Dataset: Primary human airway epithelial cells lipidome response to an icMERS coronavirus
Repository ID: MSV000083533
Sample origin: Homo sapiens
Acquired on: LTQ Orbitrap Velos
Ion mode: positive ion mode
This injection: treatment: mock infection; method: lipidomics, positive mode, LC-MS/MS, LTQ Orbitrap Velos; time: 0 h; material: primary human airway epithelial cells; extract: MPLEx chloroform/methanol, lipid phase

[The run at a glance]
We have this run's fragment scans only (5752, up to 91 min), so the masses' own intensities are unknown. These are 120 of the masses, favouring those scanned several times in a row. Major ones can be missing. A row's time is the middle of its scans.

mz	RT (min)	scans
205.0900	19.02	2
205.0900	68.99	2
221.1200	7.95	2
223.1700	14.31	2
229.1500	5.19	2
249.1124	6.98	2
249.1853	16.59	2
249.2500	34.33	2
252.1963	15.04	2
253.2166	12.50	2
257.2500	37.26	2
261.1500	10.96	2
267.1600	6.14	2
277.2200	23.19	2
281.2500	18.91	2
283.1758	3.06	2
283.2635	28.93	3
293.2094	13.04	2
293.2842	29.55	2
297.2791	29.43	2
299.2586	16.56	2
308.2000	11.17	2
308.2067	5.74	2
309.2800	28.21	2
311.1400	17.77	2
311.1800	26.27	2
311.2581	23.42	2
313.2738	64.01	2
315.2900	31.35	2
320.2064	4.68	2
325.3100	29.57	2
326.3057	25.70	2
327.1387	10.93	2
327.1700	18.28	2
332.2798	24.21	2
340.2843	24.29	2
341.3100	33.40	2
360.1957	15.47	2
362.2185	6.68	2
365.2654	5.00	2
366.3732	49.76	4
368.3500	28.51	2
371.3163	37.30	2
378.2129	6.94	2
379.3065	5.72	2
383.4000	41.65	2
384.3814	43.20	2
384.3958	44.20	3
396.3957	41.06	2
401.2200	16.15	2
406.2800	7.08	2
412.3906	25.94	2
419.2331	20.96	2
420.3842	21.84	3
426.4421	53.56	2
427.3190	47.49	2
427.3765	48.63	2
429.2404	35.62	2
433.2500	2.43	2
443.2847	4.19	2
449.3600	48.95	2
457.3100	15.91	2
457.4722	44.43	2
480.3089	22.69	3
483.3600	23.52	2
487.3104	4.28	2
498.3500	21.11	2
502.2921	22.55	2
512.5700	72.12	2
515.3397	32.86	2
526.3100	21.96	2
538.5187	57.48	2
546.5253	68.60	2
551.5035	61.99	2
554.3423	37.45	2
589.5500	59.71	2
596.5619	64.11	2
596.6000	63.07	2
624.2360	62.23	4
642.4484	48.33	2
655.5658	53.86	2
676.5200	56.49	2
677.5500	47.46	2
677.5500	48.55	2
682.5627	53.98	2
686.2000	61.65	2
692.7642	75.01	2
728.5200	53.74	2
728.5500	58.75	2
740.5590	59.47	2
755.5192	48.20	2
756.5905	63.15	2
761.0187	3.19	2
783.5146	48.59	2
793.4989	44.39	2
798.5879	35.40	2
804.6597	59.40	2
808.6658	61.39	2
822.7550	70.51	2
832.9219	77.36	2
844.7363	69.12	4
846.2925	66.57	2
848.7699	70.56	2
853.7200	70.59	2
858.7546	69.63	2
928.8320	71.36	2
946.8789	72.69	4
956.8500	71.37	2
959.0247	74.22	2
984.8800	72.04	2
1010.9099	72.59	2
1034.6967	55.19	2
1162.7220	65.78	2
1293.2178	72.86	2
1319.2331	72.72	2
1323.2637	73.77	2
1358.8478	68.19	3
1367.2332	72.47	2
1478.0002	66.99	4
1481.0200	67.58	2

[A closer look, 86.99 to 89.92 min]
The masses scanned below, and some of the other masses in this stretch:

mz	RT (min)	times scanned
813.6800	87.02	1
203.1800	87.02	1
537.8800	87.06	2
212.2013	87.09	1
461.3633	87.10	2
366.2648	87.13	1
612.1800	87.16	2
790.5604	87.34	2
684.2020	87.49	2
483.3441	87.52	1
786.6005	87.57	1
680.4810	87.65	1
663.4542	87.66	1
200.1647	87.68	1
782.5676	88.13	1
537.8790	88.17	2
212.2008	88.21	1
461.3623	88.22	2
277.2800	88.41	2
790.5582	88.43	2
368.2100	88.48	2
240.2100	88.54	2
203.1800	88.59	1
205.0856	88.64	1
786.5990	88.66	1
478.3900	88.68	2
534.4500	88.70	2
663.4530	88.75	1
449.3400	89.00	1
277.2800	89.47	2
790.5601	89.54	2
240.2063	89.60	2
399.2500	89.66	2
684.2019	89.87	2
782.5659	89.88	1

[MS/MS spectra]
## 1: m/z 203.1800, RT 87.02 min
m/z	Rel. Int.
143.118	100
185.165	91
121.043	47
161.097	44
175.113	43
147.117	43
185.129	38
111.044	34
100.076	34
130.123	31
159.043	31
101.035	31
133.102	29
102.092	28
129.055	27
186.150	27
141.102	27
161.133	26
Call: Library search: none. No formula scored well. Mass differences fit C3H6 to 161.133, C4H8 to 147.117. Fragments with one fitting formula: 161.133 C12H17+, 147.117 C11H15+, 133.102 C10H13+.

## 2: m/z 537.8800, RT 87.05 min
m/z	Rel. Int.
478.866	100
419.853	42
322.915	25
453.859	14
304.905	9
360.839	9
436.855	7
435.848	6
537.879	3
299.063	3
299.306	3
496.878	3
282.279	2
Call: Likely inorganic or metal-containing ion.

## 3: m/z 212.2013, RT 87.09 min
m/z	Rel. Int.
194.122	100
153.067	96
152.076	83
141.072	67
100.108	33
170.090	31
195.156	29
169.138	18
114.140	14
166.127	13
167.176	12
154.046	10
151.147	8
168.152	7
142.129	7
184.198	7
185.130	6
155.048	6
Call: Tentative composition C13H26NO+. Some main peaks are unassigned, so the spectrum may be mixed.

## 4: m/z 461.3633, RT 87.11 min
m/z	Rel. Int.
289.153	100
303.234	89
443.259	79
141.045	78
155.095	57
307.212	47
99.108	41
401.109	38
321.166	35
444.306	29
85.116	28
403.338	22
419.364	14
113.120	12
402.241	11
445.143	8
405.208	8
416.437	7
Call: Tentative composition C29H49O4+. A better scan would help confirm this. Some main peaks are unassigned, so the spectrum may be mixed.

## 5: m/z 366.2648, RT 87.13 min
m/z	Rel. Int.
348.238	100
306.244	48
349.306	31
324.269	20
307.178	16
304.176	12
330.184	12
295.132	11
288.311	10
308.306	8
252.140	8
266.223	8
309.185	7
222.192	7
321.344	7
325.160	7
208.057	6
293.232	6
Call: Tentative composition C21H36NO4+.

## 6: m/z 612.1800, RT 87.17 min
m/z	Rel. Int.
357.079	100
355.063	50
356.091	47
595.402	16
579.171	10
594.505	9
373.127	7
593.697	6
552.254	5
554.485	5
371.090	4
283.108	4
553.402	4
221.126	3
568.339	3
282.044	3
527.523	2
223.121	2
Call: Likely siloxane background ion. A better scan would help confirm this.

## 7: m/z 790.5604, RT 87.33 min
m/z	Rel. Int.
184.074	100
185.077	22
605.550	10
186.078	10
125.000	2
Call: Ion C42H81NO10P+, likely [M+H]+ of C42H80NO10P; structure open.
Peaks:
- 605.550: C39H73O4+
- 184.074: C5H15NO4P+

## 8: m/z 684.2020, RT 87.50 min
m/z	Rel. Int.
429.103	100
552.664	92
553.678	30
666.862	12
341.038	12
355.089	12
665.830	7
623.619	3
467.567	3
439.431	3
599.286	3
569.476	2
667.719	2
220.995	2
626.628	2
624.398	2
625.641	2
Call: Likely siloxane background ion. A better scan would help confirm this.

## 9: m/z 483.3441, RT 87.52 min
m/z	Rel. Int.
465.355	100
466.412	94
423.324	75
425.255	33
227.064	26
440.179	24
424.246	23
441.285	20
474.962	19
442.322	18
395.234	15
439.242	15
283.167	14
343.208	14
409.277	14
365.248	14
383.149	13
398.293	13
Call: Tentative composition C29H48NaO4+. This ion alone may not settle the call.

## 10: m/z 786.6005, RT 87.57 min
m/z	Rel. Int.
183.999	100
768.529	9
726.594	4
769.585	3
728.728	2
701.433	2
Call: Tentative composition C44H85NO8P+.

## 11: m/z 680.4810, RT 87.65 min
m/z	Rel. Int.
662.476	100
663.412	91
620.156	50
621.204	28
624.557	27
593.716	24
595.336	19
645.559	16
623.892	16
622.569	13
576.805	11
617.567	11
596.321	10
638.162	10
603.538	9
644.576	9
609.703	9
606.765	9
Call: Composition C42H67NO4P+; not identified further. This ion alone may not settle the call.

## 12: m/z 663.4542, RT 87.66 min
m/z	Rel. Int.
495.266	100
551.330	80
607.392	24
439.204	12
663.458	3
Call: [M+H]+ of C42H63O4P, probably Tris(2,4-di-tert-butylphenyl)phosphate, CC(C)(C)c1ccc(OP(=O)(Oc2ccc(C(C)(C)C)cc2C(C)(C)C)Oc2ccc(C(C)(C)C)cc2C(C)(C)C)c(C(C)(C)C)c1.
Candidates for C42H63O4P [M+H]+, with the chance of each:
- Tris(2,4-di-tert-butylphenyl)phosphate, CC(C)(C)c1ccc(OP(=O)(Oc2ccc(C(C)(C)C)cc2C(C)(C)C)Oc2ccc(C(C)(C)C)cc2C(C)(C)C)c(C(C)(C)C)c1 (0.80)
- tris(3,5-ditert-butylphenyl) phosphate, CC(C)(C)c1cc(OP(=O)(Oc2cc(C(C)(C)C)cc(C(C)(C)C)c2)Oc2cc(C(C)(C)C)cc(C(C)(C)C)c2)cc(C(C)(C)C)c1 (0.04)
- none of these (0.16)
Peaks:
- 663.458: precursor
- 607.392: C38H56O4P+
- 551.330: C34H48O4P+
- 495.266: C30H40O4P+
- 439.204: C26H32O4P+

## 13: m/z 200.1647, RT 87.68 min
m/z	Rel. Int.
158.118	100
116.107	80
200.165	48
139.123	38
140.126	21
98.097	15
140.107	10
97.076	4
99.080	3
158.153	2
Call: Ion C11H22NO2+, likely [M+H]+ of C11H21NO2; structure open.
Peaks:
- 200.165: precursor
- 158.118: C8H16NO2+
- 140.107: C8H14NO+
- 116.107: C6H14NO+
- 98.097: C6H12N+

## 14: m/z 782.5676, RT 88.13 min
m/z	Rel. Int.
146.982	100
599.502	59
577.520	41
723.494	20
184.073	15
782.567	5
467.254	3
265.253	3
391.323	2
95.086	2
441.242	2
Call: Lipid PC 34:1 (C42H82NO8P, [M+Na]+); chains and positions are not fixed.
Peaks:
- 782.567: precursor
- 723.494: C39H73NaO8P+
- 146.982: C2H5NaO4P+

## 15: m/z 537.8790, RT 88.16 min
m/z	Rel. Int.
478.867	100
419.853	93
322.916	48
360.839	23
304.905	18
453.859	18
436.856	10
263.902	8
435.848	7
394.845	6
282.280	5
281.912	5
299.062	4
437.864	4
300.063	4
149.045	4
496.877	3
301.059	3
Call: Likely inorganic or metal-containing ion.

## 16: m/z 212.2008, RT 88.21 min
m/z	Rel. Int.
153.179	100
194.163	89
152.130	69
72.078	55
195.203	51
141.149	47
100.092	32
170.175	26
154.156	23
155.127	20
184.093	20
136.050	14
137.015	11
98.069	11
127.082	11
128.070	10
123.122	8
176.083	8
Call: Tentative composition C13H26NO+. Some main peaks are unassigned, so the spectrum may be mixed.

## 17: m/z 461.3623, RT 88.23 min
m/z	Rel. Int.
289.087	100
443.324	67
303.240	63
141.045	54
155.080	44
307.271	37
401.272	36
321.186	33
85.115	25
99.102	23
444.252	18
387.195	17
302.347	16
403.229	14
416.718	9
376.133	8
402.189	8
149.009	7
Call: Tentative composition C29H49O4+. A better scan would help confirm this. Some main peaks are unassigned, so the spectrum may be mixed.

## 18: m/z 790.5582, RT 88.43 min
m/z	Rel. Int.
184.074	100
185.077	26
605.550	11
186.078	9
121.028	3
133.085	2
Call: Ion C42H81NO10P+, likely [M+H]+ of C42H80NO10P; structure open.
Peaks:
- 605.550: C39H73O4+
- 184.074: C5H15NO4P+

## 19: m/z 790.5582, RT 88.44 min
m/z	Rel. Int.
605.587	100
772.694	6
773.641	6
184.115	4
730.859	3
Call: Composition C42H81NO10P+; not identified further. Likely class: Glycerophospholipids. A better scan would help confirm this.
Peaks:
- 605.587: C40H77O3+

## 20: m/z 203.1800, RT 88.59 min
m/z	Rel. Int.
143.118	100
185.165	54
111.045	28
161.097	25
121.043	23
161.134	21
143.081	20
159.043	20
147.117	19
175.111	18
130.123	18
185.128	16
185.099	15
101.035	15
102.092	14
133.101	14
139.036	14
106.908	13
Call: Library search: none. No formula scored well. Mass differences fit C3H6 to 161.134, C4H8 to 147.117. Fragments with one fitting formula: 161.134 C12H17+, 147.117 C11H15+, 133.101 C10H13+.

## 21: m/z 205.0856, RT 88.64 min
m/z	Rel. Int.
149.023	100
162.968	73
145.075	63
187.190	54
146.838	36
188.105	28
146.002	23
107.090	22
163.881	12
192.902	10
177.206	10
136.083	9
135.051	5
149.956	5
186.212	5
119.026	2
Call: Tentative composition C12H13O3+. Some main peaks are unassigned, so the spectrum may be mixed.

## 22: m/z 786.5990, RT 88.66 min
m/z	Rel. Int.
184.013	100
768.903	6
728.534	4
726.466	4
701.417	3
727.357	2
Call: Tentative composition C44H85NO8P+.

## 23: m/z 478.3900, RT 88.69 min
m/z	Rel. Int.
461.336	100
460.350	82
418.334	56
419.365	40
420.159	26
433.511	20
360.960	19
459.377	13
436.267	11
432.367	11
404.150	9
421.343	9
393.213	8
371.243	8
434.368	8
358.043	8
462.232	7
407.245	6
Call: Tentative composition C29H52NO4+. A better scan would help confirm this. Some main peaks are unassigned, so the spectrum may be mixed.

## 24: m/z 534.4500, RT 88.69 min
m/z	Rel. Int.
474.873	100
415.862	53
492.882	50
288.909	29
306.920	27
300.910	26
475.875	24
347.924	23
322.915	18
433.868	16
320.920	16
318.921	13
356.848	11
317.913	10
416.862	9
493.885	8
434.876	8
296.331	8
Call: Tentative composition C33H60NO4+. A better scan would help confirm this.

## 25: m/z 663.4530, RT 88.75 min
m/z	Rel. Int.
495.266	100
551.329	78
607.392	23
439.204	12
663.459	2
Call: [M+H]+ of C42H63O4P, probably Tris(2,4-di-tert-butylphenyl)phosphate, CC(C)(C)c1ccc(OP(=O)(Oc2ccc(C(C)(C)C)cc2C(C)(C)C)Oc2ccc(C(C)(C)C)cc2C(C)(C)C)c(C(C)(C)C)c1. Likely class: Organic phosphoric acids and derivatives.
Candidates for C42H63O4P [M+H]+, with the chance of each:
- Tris(2,4-di-tert-butylphenyl)phosphate, CC(C)(C)c1ccc(OP(=O)(Oc2ccc(C(C)(C)C)cc2C(C)(C)C)Oc2ccc(C(C)(C)C)cc2C(C)(C)C)c(C(C)(C)C)c1 (0.80)
- tris(3,5-ditert-butylphenyl) phosphate, CC(C)(C)c1cc(OP(=O)(Oc2cc(C(C)(C)C)cc(C(C)(C)C)c2)Oc2cc(C(C)(C)C)cc(C(C)(C)C)c2)cc(C(C)(C)C)c1 (0.04)
- none of these (0.16)
Peaks:
- 663.459: precursor
- 607.392: C38H56O4P+
- 551.329: C34H48O4P+
- 495.266: C30H40O4P+
- 439.204: C26H32O4P+

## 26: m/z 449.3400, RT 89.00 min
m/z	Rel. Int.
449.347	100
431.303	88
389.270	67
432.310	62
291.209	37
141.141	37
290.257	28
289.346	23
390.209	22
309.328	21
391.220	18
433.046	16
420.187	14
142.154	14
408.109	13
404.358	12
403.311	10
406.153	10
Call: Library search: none. Candidate ion formulas, none certain: C26H45N2O4+, score 0.20.

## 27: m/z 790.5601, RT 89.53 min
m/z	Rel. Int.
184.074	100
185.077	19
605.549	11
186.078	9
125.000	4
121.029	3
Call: Ion C42H81NO10P+, likely [M+H]+ of C42H80NO10P; structure open.
Peaks:
- 605.549: C39H73O4+
- 184.074: C5H15NO4P+

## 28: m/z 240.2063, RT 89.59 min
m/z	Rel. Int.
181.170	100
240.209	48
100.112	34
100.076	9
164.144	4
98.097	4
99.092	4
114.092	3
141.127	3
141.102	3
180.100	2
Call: Best formula C13H25N3O as [M+H]+; not identified further.
Peaks:
- 240.209: precursor
- 181.170: C11H21N2+
- 164.144: C11H18N+
- 100.112: C6H14N+
- 100.076: C5H10NO+

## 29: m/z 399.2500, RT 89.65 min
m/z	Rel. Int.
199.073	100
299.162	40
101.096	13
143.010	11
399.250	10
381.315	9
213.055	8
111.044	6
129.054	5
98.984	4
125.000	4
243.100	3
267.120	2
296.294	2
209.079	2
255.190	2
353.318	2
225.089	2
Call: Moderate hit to Tri(butoxyethyl)phosphate, CCCCOCCOP(=O)(OCCOCCCC)OCCOCCCC; C18H39O7P as [M+H]+. The formula is firmer than the structure.
Peaks:
- 399.250: precursor
- 299.162: C12H28O6P+
- 243.100: C8H20O6P+
- 225.089: C8H18O5P+
- 199.073: C6H16O5P+
- 143.010: C2H8O5P+
- 125.000: C2H6O4P+
- 101.096: C6H13O+
- 98.984: H4O4P+

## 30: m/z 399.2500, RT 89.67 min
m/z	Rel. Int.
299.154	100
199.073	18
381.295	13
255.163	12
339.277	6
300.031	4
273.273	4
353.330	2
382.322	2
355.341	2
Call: Composition C18H40O7P+; not identified further. A better scan would help confirm this. Some main peaks are unassigned, so the spectrum may be mixed.

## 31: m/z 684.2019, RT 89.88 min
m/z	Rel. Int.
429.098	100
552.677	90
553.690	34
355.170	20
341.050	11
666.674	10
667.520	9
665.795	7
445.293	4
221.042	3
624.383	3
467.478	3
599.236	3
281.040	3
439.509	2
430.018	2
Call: Likely siloxane background ion. A better scan would help confirm this.

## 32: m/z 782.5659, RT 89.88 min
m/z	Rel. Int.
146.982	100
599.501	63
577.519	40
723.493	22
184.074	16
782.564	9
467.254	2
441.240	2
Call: Lipid PC 34:1 (C42H82NO8P, [M+Na]+); chains and positions are not fixed.
Peaks:
- 782.564: precursor
- 723.493: C39H73NaO8P+
- 146.982: C2H5NaO4P+

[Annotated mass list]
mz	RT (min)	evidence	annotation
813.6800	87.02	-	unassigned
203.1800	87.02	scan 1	unassigned
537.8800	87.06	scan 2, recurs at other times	probably an inorganic or metal-containing ion (perhaps background, or a peak's tail)
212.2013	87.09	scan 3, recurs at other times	tentatively C13H26NO+ (the spectrum may be mixed) (perhaps background, or a peak's tail)
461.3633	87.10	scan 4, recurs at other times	tentatively C29H49O4+ (the spectrum may be mixed) (perhaps background, or a peak's tail)
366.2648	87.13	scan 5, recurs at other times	tentatively C21H36NO4+ (perhaps background, or a peak's tail)
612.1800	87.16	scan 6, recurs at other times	probably a siloxane background ion (perhaps background, or a peak's tail)
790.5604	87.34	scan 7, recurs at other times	probably C42H80NO10P [M+H]+ (perhaps background, or a peak's tail)
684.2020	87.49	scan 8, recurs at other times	probably a siloxane background ion (perhaps background, or a peak's tail)
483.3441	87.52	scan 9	tentatively C29H48NaO4+
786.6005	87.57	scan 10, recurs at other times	tentatively C44H85NO8P+ (perhaps background, or a peak's tail)
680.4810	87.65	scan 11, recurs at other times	probably C42H67NO4P+ (perhaps background, or a peak's tail)
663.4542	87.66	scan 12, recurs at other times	likely Tris(2,4-di-tert-butylphenyl)phosphate, C42H63O4P [M+H]+, usually a lab contaminant (perhaps background, or a peak's tail)
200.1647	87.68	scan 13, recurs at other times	probably C11H21NO2 [M+H]+ (perhaps background, or a peak's tail)
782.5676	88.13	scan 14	PC 34:1, C42H82NO8P [M+Na]+
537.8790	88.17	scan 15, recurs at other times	probably an inorganic or metal-containing ion (perhaps background, or a peak's tail)
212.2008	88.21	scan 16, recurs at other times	tentatively C13H26NO+ (the spectrum may be mixed) (perhaps background, or a peak's tail)
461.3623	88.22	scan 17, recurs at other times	tentatively C29H49O4+ (the spectrum may be mixed) (perhaps background, or a peak's tail)
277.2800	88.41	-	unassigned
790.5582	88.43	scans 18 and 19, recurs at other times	probably C42H80NO10P [M+H]+ (perhaps background, or a peak's tail)
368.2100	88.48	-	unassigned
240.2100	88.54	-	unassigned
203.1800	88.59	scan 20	unassigned
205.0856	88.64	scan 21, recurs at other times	tentatively C12H13O3+ (the spectrum may be mixed) (perhaps background, or a peak's tail)
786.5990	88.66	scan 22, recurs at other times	tentatively C44H85NO8P+ (perhaps background, or a peak's tail)
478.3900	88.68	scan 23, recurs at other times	tentatively C29H52NO4+ (the spectrum may be mixed) (perhaps background, or a peak's tail)
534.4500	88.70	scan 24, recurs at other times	tentatively C33H60NO4+ (perhaps background, or a peak's tail)
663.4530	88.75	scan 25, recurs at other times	likely Tris(2,4-di-tert-butylphenyl)phosphate, C42H63O4P [M+H]+, usually a lab contaminant (perhaps background, or a peak's tail)
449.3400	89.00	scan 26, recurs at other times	unassigned (perhaps background, or a peak's tail)
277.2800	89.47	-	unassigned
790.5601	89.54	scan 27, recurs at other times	probably C42H80NO10P [M+H]+ (perhaps background, or a peak's tail)
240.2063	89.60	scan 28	probably C13H25N3O [M+H]+
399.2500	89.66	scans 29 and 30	tentatively Tri(butoxyethyl)phosphate or an isomer, C18H39O7P [M+H]+, usually a lab contaminant
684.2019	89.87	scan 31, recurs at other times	probably a siloxane background ion (perhaps background, or a peak's tail)
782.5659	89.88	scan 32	PC 34:1, C42H82NO8P [M+Na]+